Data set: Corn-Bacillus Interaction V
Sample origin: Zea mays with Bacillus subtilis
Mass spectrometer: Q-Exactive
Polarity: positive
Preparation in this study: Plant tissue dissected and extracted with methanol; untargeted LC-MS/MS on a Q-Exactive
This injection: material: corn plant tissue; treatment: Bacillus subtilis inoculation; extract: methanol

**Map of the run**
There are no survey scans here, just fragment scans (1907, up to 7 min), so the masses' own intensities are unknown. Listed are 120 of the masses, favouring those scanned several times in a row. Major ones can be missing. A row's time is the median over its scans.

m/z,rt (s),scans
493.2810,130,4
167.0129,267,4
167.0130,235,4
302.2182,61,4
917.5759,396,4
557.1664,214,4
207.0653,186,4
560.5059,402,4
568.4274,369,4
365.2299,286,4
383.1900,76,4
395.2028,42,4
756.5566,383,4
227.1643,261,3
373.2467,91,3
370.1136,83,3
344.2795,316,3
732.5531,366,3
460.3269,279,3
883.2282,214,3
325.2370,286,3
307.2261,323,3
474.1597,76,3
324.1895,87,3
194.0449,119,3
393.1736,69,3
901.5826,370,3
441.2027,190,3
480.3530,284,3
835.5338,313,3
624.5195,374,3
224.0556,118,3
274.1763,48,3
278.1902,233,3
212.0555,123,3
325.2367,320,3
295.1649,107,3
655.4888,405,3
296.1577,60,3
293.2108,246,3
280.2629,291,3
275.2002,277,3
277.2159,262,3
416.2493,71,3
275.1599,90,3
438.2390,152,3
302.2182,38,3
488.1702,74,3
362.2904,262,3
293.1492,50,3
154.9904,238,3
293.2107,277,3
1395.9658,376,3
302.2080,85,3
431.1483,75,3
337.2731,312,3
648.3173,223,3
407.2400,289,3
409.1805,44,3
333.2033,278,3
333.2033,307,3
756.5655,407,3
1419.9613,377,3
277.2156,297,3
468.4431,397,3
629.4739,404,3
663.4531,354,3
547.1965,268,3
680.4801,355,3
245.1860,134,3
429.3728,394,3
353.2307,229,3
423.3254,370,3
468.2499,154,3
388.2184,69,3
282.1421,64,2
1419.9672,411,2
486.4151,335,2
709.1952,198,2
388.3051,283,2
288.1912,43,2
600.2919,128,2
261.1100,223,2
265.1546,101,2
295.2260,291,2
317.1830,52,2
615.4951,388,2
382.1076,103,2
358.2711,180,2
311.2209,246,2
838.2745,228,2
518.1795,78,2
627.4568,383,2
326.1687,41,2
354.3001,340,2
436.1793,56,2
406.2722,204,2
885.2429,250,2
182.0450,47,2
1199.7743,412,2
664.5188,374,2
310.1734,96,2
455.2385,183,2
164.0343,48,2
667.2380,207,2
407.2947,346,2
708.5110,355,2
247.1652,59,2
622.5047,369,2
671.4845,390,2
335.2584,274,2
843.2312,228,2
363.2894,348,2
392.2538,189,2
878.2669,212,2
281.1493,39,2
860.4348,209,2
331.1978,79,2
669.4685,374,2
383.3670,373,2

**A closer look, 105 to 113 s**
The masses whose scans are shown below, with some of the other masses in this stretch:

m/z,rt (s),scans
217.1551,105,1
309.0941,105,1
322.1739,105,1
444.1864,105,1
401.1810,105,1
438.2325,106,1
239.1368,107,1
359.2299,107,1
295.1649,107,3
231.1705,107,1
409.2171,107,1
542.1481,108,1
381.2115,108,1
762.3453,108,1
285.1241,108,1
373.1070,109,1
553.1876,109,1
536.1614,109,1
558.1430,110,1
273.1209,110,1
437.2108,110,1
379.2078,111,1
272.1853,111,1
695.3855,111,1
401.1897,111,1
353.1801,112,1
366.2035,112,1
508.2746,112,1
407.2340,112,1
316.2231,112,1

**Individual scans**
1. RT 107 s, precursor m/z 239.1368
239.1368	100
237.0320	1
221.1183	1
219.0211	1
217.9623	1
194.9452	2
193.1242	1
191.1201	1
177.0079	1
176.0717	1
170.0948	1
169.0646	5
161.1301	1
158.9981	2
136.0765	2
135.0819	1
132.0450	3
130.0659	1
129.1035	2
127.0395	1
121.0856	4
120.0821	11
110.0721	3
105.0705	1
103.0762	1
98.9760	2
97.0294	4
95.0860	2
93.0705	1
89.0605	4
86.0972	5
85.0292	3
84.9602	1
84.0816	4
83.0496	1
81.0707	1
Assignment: Likely formula C10H20N2O3 ([M+Na]+, ion C10H20N2NaO3+). Another ion of the same compound would help confirm this. Confidence 0.85.
Fragment ions: 81.0707 C6H9+; 83.0496 C5H7O+; 84.0816 C5H10N+; 85.0292 C4H5O2+; 86.0972 C5H12N+; 89.0605 C4H9O2+; 93.0705 C7H9+; 95.0860 C7H11+; 97.0294 C5H5O2+; 103.0762 C5H11O2+; 105.0705 C8H9+; 127.0395 C6H7O3+; 130.0659 C9H8N+; 136.0765 C8H10NO+; 239.1368 precursor

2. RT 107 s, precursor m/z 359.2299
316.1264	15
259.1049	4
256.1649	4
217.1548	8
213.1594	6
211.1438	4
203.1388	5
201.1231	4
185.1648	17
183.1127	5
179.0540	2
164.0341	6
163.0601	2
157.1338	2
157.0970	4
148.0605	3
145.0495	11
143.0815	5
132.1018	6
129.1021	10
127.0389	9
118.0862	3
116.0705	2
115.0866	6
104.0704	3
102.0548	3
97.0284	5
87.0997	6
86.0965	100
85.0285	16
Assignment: Low-mass fragments fit 143.0815 C6H11N2O2+, 115.0866 C5H11N2O+, 86.0965 C5H12N+, 85.0285 C4H5O2+. Possible markers: 86.0965 (leucine or isoleucine immonium).

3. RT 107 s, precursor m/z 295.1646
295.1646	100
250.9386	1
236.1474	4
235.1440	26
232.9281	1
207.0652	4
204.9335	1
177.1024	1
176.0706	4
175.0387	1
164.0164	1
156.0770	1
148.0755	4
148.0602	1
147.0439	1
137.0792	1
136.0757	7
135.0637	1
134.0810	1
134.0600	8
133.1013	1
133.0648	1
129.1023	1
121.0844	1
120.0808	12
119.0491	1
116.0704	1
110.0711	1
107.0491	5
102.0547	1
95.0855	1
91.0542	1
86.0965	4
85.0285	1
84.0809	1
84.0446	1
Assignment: Likely formula C15H22N2O4 ([M+H]+, ion C15H23N2O4+). Confidence 0.72.
Structure candidates for C15H22N2O4 [M+H]+, most likely first: 2-(6-aminohexanoylamino)-3-(4-hydroxyphenyl)propanoic acid, NCCCCCC(=O)NC(Cc1ccc(O)cc1)C(=O)O, p=7%; H-Tyr-Leu-OH, CC(C)CC(NC(=O)C(N)Cc1ccc(O)cc1)C(=O)O, p=3%; other, p=90%
Fragment ions: 84.0809 C5H10N+; 86.0965 C5H12N+; 107.0491 C7H7O+; 120.0808 C8H10N+; 133.0648 C9H9O+; 134.0600 C8H8NO+; 136.0757 C8H10NO+; 147.0439 C9H7O2+; 148.0755 C9H10NO+; 176.0706 C10H10NO2+; 177.1024 C10H13N2O+; 207.0652 C11H11O4+ loss of C4H12N2; 235.1440 C13H19N2O2+ loss of C2H4O2; 295.1646 precursor

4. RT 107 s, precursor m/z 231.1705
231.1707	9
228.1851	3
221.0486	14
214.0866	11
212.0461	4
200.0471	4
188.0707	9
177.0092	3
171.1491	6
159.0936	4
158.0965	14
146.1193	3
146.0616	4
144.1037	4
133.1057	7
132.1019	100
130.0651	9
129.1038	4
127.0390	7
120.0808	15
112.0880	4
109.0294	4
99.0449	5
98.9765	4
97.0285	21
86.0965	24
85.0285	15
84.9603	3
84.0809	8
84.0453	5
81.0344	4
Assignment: Likely formula C11H22N2O3 ([M+H]+, ion C11H23N2O3+). Confidence 0.82.
Structure candidates for C11H22N2O3 [M+H]+, most likely first: Valylleucine, CC(C)CC(NC(=O)C(N)C(C)C)C(=O)O, p=15%; 2-(5-aminopentanoylamino)-4-methylpentanoic acid, CC(C)CC(NC(=O)CCCCN)C(=O)O, p=11%; other, p=74%
Fragment ions: 84.0453 C4H6NO+; 84.0809 C5H10N+; 85.0285 C4H5O2+; 86.0965 C5H12N+; 97.0285 C5H5O2+; 99.0449 C5H7O2+; 120.0808 C8H10N+; 127.0390 C6H7O3+; 132.1019 C6H14NO2+ loss of C5H9NO; 171.1491 C9H19N2O+ loss of C2H4O2; 231.1707 precursor

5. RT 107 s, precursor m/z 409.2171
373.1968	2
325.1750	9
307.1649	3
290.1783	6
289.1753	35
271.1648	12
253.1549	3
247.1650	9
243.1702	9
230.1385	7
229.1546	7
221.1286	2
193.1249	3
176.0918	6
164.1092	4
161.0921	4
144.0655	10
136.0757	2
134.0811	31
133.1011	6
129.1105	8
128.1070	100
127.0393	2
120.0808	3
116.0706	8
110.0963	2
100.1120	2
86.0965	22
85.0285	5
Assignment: Ranked ion formulas (unconfirmed): C17H33N2O9+, score 0.19. Low-mass fragments fit 144.0655 C6H10NO3+, 134.0811 C5H12NO3+, 133.1011 C10H13+, 116.0706 C5H10NO2+, 86.0965 C5H12N+. Possible markers: 86.0965 (leucine or isoleucine immonium).

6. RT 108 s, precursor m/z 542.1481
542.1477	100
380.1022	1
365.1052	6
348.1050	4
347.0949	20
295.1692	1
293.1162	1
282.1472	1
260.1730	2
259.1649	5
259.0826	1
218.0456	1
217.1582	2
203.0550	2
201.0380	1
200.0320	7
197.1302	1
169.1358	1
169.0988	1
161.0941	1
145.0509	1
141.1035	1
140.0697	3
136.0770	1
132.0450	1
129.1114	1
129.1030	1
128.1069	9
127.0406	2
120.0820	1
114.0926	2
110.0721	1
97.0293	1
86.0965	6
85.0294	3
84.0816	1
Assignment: Ion formula probably C21H29NNaO14+. Confidence 0.83.
Fragment ions: 84.0816 C5H10N+; 85.0294 C4H5O2+; 86.0965 C5H12N+; 97.0293 C5H5O2+; 128.1069 C7H14NO+; 140.0697 C7H10NO2+; 161.0941 C9H14NaO+; 200.0320 C9H7NNaO3+; 203.0550 C8H11O6+; 217.1582 C15H21O+; 259.0826 C11H15O7+; 347.0949 C12H20NaO10+; 348.1050 C15H19NNaO7+; 365.1052 C12H22NaO11+; 380.1022 C10H22NO14+; 542.1477 precursor

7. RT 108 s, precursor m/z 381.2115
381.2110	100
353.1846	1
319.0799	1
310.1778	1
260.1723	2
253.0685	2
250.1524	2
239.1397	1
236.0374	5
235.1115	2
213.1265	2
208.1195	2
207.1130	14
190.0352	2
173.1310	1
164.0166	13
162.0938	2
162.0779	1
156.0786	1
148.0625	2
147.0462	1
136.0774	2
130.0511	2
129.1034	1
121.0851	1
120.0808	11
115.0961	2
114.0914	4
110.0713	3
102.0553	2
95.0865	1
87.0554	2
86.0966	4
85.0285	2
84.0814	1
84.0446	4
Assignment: Low-mass fragments fit 120.0808 C8H10N+, 102.0553 C4H8NO2+, 95.0865 C7H11+, 87.0554 C3H7N2O+, 86.0966 C5H12N+, 85.0285 C4H5O2+, 84.0814 C5H10N+, 84.0446 C4H6NO+. Possible markers: 120.0808 (phenylalanine immonium), 86.0966 (leucine or isoleucine immonium), 84.0446 (glutamate or glutamine fragment).

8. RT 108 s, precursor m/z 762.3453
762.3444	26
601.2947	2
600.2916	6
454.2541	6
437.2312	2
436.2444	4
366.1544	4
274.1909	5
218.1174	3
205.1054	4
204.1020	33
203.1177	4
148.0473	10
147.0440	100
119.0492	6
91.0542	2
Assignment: Likely formula C37H51N3O14 ([M+H]+, ion C37H52N3O14+). Confidence 0.86.
Structure candidates for C37H51N3O14 [M+H]+, most likely first: O=C(C=Cc1ccc(OC2OC(CO)C(O)C(O)C2O)cc1)NCCCCNCCCNC(=O)C=Cc1ccc(OC2OC(CO)C(O)C(O)C2O)cc1 (in silico), p=13%; other, p=87%
Fragment ions: 119.0492 C8H7O+; 147.0440 C9H7O2+; 203.1177 C12H15N2O+; 204.1020 C12H14NO2+; 274.1909 C16H24N3O+; 436.2444 C22H34N3O6+; 454.2541 C22H36N3O7+; 600.2916 C31H42N3O9+; 762.3444 precursor

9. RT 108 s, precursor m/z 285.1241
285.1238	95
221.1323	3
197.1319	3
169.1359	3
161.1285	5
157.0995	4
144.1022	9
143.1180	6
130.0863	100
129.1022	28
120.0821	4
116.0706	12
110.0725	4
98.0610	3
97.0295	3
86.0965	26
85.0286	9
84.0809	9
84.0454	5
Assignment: Likely formula C11H22N2O3S ([M+Na]+, ion C11H22N2NaO3S+). Another ion of the same compound would help confirm this. Confidence 0.91.
Fragment ions: 84.0454 C4H6NO+; 84.0809 C5H10N+; 85.0286 C4H5O2+; 86.0965 C5H12N+; 116.0706 C5H10NO2+; 129.1022 C6H13N2O+; 130.0863 C6H12NO2+; 143.1180 C7H15N2O+; 144.1022 C7H14NO2+; 161.1285 C7H17N2O2+; 285.1238 precursor

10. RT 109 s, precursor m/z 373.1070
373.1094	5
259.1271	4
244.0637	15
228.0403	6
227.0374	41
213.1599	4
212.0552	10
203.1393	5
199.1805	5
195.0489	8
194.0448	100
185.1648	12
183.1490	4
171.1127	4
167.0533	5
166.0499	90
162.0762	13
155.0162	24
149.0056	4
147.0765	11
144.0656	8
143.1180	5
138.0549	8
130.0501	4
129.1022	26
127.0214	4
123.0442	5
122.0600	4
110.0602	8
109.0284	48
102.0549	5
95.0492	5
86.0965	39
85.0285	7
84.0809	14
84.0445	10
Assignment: Ranked ion formulas (unconfirmed): C15H21N2O7S+, score 0.16. Neutral losses: C5H7NO3 to 244.0637. Low-mass fragments fit 147.0765 C5H11N2O3+, 144.0656 C6H10NO3+, 86.0965 C5H12N+, 85.0285 C4H5O2+, 84.0809 C5H10N+, 84.0445 C4H6NO+. Possible markers: 86.0965 (leucine or isoleucine immonium).

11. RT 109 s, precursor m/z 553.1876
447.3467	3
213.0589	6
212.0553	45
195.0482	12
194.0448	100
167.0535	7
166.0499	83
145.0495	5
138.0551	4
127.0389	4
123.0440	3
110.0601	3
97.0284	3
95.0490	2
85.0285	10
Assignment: [M+NH4]+ of C21H29NO15; a weak lead is DIBOA dihexose, COc1ccc2c(c1)OC(OC1OC(CO)C(O)C(OC3OC(CO)C(O)C(O)C3O)C1O)C(=O)N2O or something close to it. Confidence 0.53.
Structure candidates for C21H29NO15 [M+NH4]+, most likely first: DIBOA dihexose, COc1ccc2c(c1)OC(OC1OC(CO)C(O)C(OC3OC(CO)C(O)C(O)C3O)C1O)C(=O)N2O, p=26%; COc1ccc2c(c1)OC(OC1OC(CO)C(O)C(O)C1O)C(=O)N2OC1OC(CO)C(O)C(O)C1O, p=13%; COc1ccc2c(c1)OC(OC1OC(COC3OC(CO)C(O)C(O)C3O)C(O)C(O)C1O)C(=O)N2O (in silico), p=5%; COc1ccc2c(c1)OC(OC1OC(CO)C(OC3OC(CO)C(O)C(O)C3O)C(O)C1O)C(=O)N2O (in silico), p=3%; DIMBOA + O-Hex-Hex, COc1ccc2c(c1)OC(OC1OC(CO)C(O)C(O)C1OC1OC(CO)C(O)C(O)C1O)C(=O)N2O (in silico), p=3%; other, p=50%
Fragment ions: 85.0285 C4H5O2+; 145.0495 C6H9O4+; 166.0499 C8H8NO3+; 194.0448 C9H8NO4+; 212.0553 C9H10NO5+

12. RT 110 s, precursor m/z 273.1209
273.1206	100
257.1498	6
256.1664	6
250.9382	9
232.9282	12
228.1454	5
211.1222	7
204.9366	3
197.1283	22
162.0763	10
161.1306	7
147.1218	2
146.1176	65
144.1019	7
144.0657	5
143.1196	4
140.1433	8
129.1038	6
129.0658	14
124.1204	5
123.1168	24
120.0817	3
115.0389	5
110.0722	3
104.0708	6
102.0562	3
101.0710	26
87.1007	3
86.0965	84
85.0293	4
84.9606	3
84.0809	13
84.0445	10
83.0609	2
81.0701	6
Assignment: Ion formula probably C13H18N2NaO3+. Another ion of the same compound would help confirm this. Confidence 0.54.
Fragment ions: 81.0701 C6H9+; 84.0445 C4H6NO+; 84.0809 C5H10N+; 85.0293 C4H5O2+; 86.0965 C5H12N+; 101.0710 C4H9N2O+; 104.0708 C4H10NO2+; 115.0389 C5H7O3+; 123.1168 C9H15+; 129.0658 C5H9N2O2+; 144.0657 C6H10NO3+; 144.1019 C7H14NO2+; 146.1176 C7H16NO2+; 197.1283 C10H17N2O2+ loss of C3HNaO; 273.1206 precursor

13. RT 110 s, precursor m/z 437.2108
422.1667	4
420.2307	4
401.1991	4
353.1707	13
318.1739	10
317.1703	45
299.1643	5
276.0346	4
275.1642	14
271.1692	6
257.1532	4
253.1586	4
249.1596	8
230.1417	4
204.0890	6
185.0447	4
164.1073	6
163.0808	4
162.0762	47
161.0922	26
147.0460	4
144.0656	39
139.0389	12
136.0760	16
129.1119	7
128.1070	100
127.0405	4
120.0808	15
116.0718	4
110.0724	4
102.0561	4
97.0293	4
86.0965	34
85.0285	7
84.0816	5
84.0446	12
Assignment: Low-mass fragments fit 164.1073 C10H14NO+, 144.0656 C6H10NO3+, 136.0760 C8H10NO+, 120.0808 C8H10N+, 86.0965 C5H12N+, 85.0285 C4H5O2+, 84.0446 C4H6NO+. Possible markers: 136.0760 (tyrosine immonium), 120.0808 (phenylalanine immonium), 86.0965 (leucine or isoleucine immonium).

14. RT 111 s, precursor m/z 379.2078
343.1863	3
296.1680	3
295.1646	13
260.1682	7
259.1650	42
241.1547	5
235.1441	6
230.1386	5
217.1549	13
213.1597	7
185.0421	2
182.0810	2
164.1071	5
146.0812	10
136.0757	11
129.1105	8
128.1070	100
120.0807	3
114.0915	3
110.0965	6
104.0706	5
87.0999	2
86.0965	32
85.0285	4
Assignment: Ion formula probably C16H31N2O8+. A better scan would help confirm this. Confidence 0.73.
Fragment ions: 86.0965 C5H12N+; 104.0706 C4H10NO2+; 110.0965 C7H12N+; 128.1070 C7H14NO+; 136.0757 C8H10NO+; 146.0812 C6H12NO3+; 164.1071 C10H14NO+; 213.1597 C11H21N2O2+; 217.1549 C10H21N2O3+; 230.1386 C11H20NO4+; 235.1441 C13H19N2O2+; 241.1547 C12H21N2O3+; 259.1650 C12H23N2O4+; 295.1646 C15H23N2O4+

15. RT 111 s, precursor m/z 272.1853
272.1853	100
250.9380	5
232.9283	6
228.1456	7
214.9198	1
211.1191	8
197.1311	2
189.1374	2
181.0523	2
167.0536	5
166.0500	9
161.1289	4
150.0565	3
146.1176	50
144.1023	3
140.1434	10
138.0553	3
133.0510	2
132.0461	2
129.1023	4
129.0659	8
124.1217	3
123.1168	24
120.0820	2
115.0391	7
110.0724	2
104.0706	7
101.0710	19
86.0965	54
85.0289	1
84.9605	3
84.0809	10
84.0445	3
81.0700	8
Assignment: Ion formula probably C14H26NO4+. Confidence 0.71.
Structure candidates for C14H25NO4 [M+H]+, most likely first: CC1(C)CC(OC(=O)CCCC(=O)O)CC(C)(C)N1, p=23%; COC(=O)CCC(=O)OC1CC(C)(C)NC(C)(C)C1, p=4%; other, p=73%
Fragment ions: 81.0700 C6H9+; 84.0445 C4H6NO+; 84.0809 C5H10N+; 86.0965 C5H12N+; 104.0706 C4H10NO2+; 115.0391 C5H7O3+; 123.1168 C9H15+; 138.0553 C7H8NO2+; 140.1434 C9H18N+; 144.1023 C7H14NO2+; 146.1176 C7H16NO2+; 211.1191 C11H17NO3+•; 272.1853 precursor

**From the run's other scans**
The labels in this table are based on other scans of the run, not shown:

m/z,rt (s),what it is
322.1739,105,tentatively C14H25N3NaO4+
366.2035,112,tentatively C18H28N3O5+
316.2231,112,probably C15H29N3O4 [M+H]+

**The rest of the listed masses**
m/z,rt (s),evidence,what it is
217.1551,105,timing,probably [M+H]+ of the molecule that gives 239.1368 (C10H20N2O3)
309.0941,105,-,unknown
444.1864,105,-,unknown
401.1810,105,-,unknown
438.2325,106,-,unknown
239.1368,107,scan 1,probably C10H20N2O3 [M+Na]+
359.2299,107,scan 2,unknown
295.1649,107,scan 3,probably C15H22N2O4 [M+H]+
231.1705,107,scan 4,probably C11H22N2O3 [M+H]+
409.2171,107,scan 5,unknown
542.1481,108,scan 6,tentatively C21H29NNaO14+
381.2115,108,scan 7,unknown
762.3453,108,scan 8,probably C37H51N3O14 [M+H]+
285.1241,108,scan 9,probably C11H22N2O3S [M+Na]+
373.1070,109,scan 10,unknown
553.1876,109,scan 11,"tentatively DIBOA dihexose or an isomer, C21H29NO15 [M+NH4]+"
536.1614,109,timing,probably [M+H]+ of the molecule that gives 553.1876 (tentatively DIBOA dihexose or an isomer)
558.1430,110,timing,probably [M+Na]+ of the molecule that gives 553.1876 (tentatively DIBOA dihexose or an isomer)
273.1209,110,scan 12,tentatively C13H18N2NaO3+
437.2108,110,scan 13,unknown
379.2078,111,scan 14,tentatively C16H31N2O8+
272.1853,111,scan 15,tentatively C14H26NO4+
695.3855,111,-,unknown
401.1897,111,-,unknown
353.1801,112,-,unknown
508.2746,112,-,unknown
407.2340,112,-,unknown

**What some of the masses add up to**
- At 107 s, 2 masses probably come from one molecule, C10H20N2O3: 239.1368 [M+Na]+ and 217.1551 [M+H]+.
- At 109 s, 3 masses probably come from one molecule, tentatively DIBOA dihexose or an isomer (C21H29NO15): 553.1876 [M+NH4]+, 536.1614 [M+H]+ and 558.1430 [M+Na]+.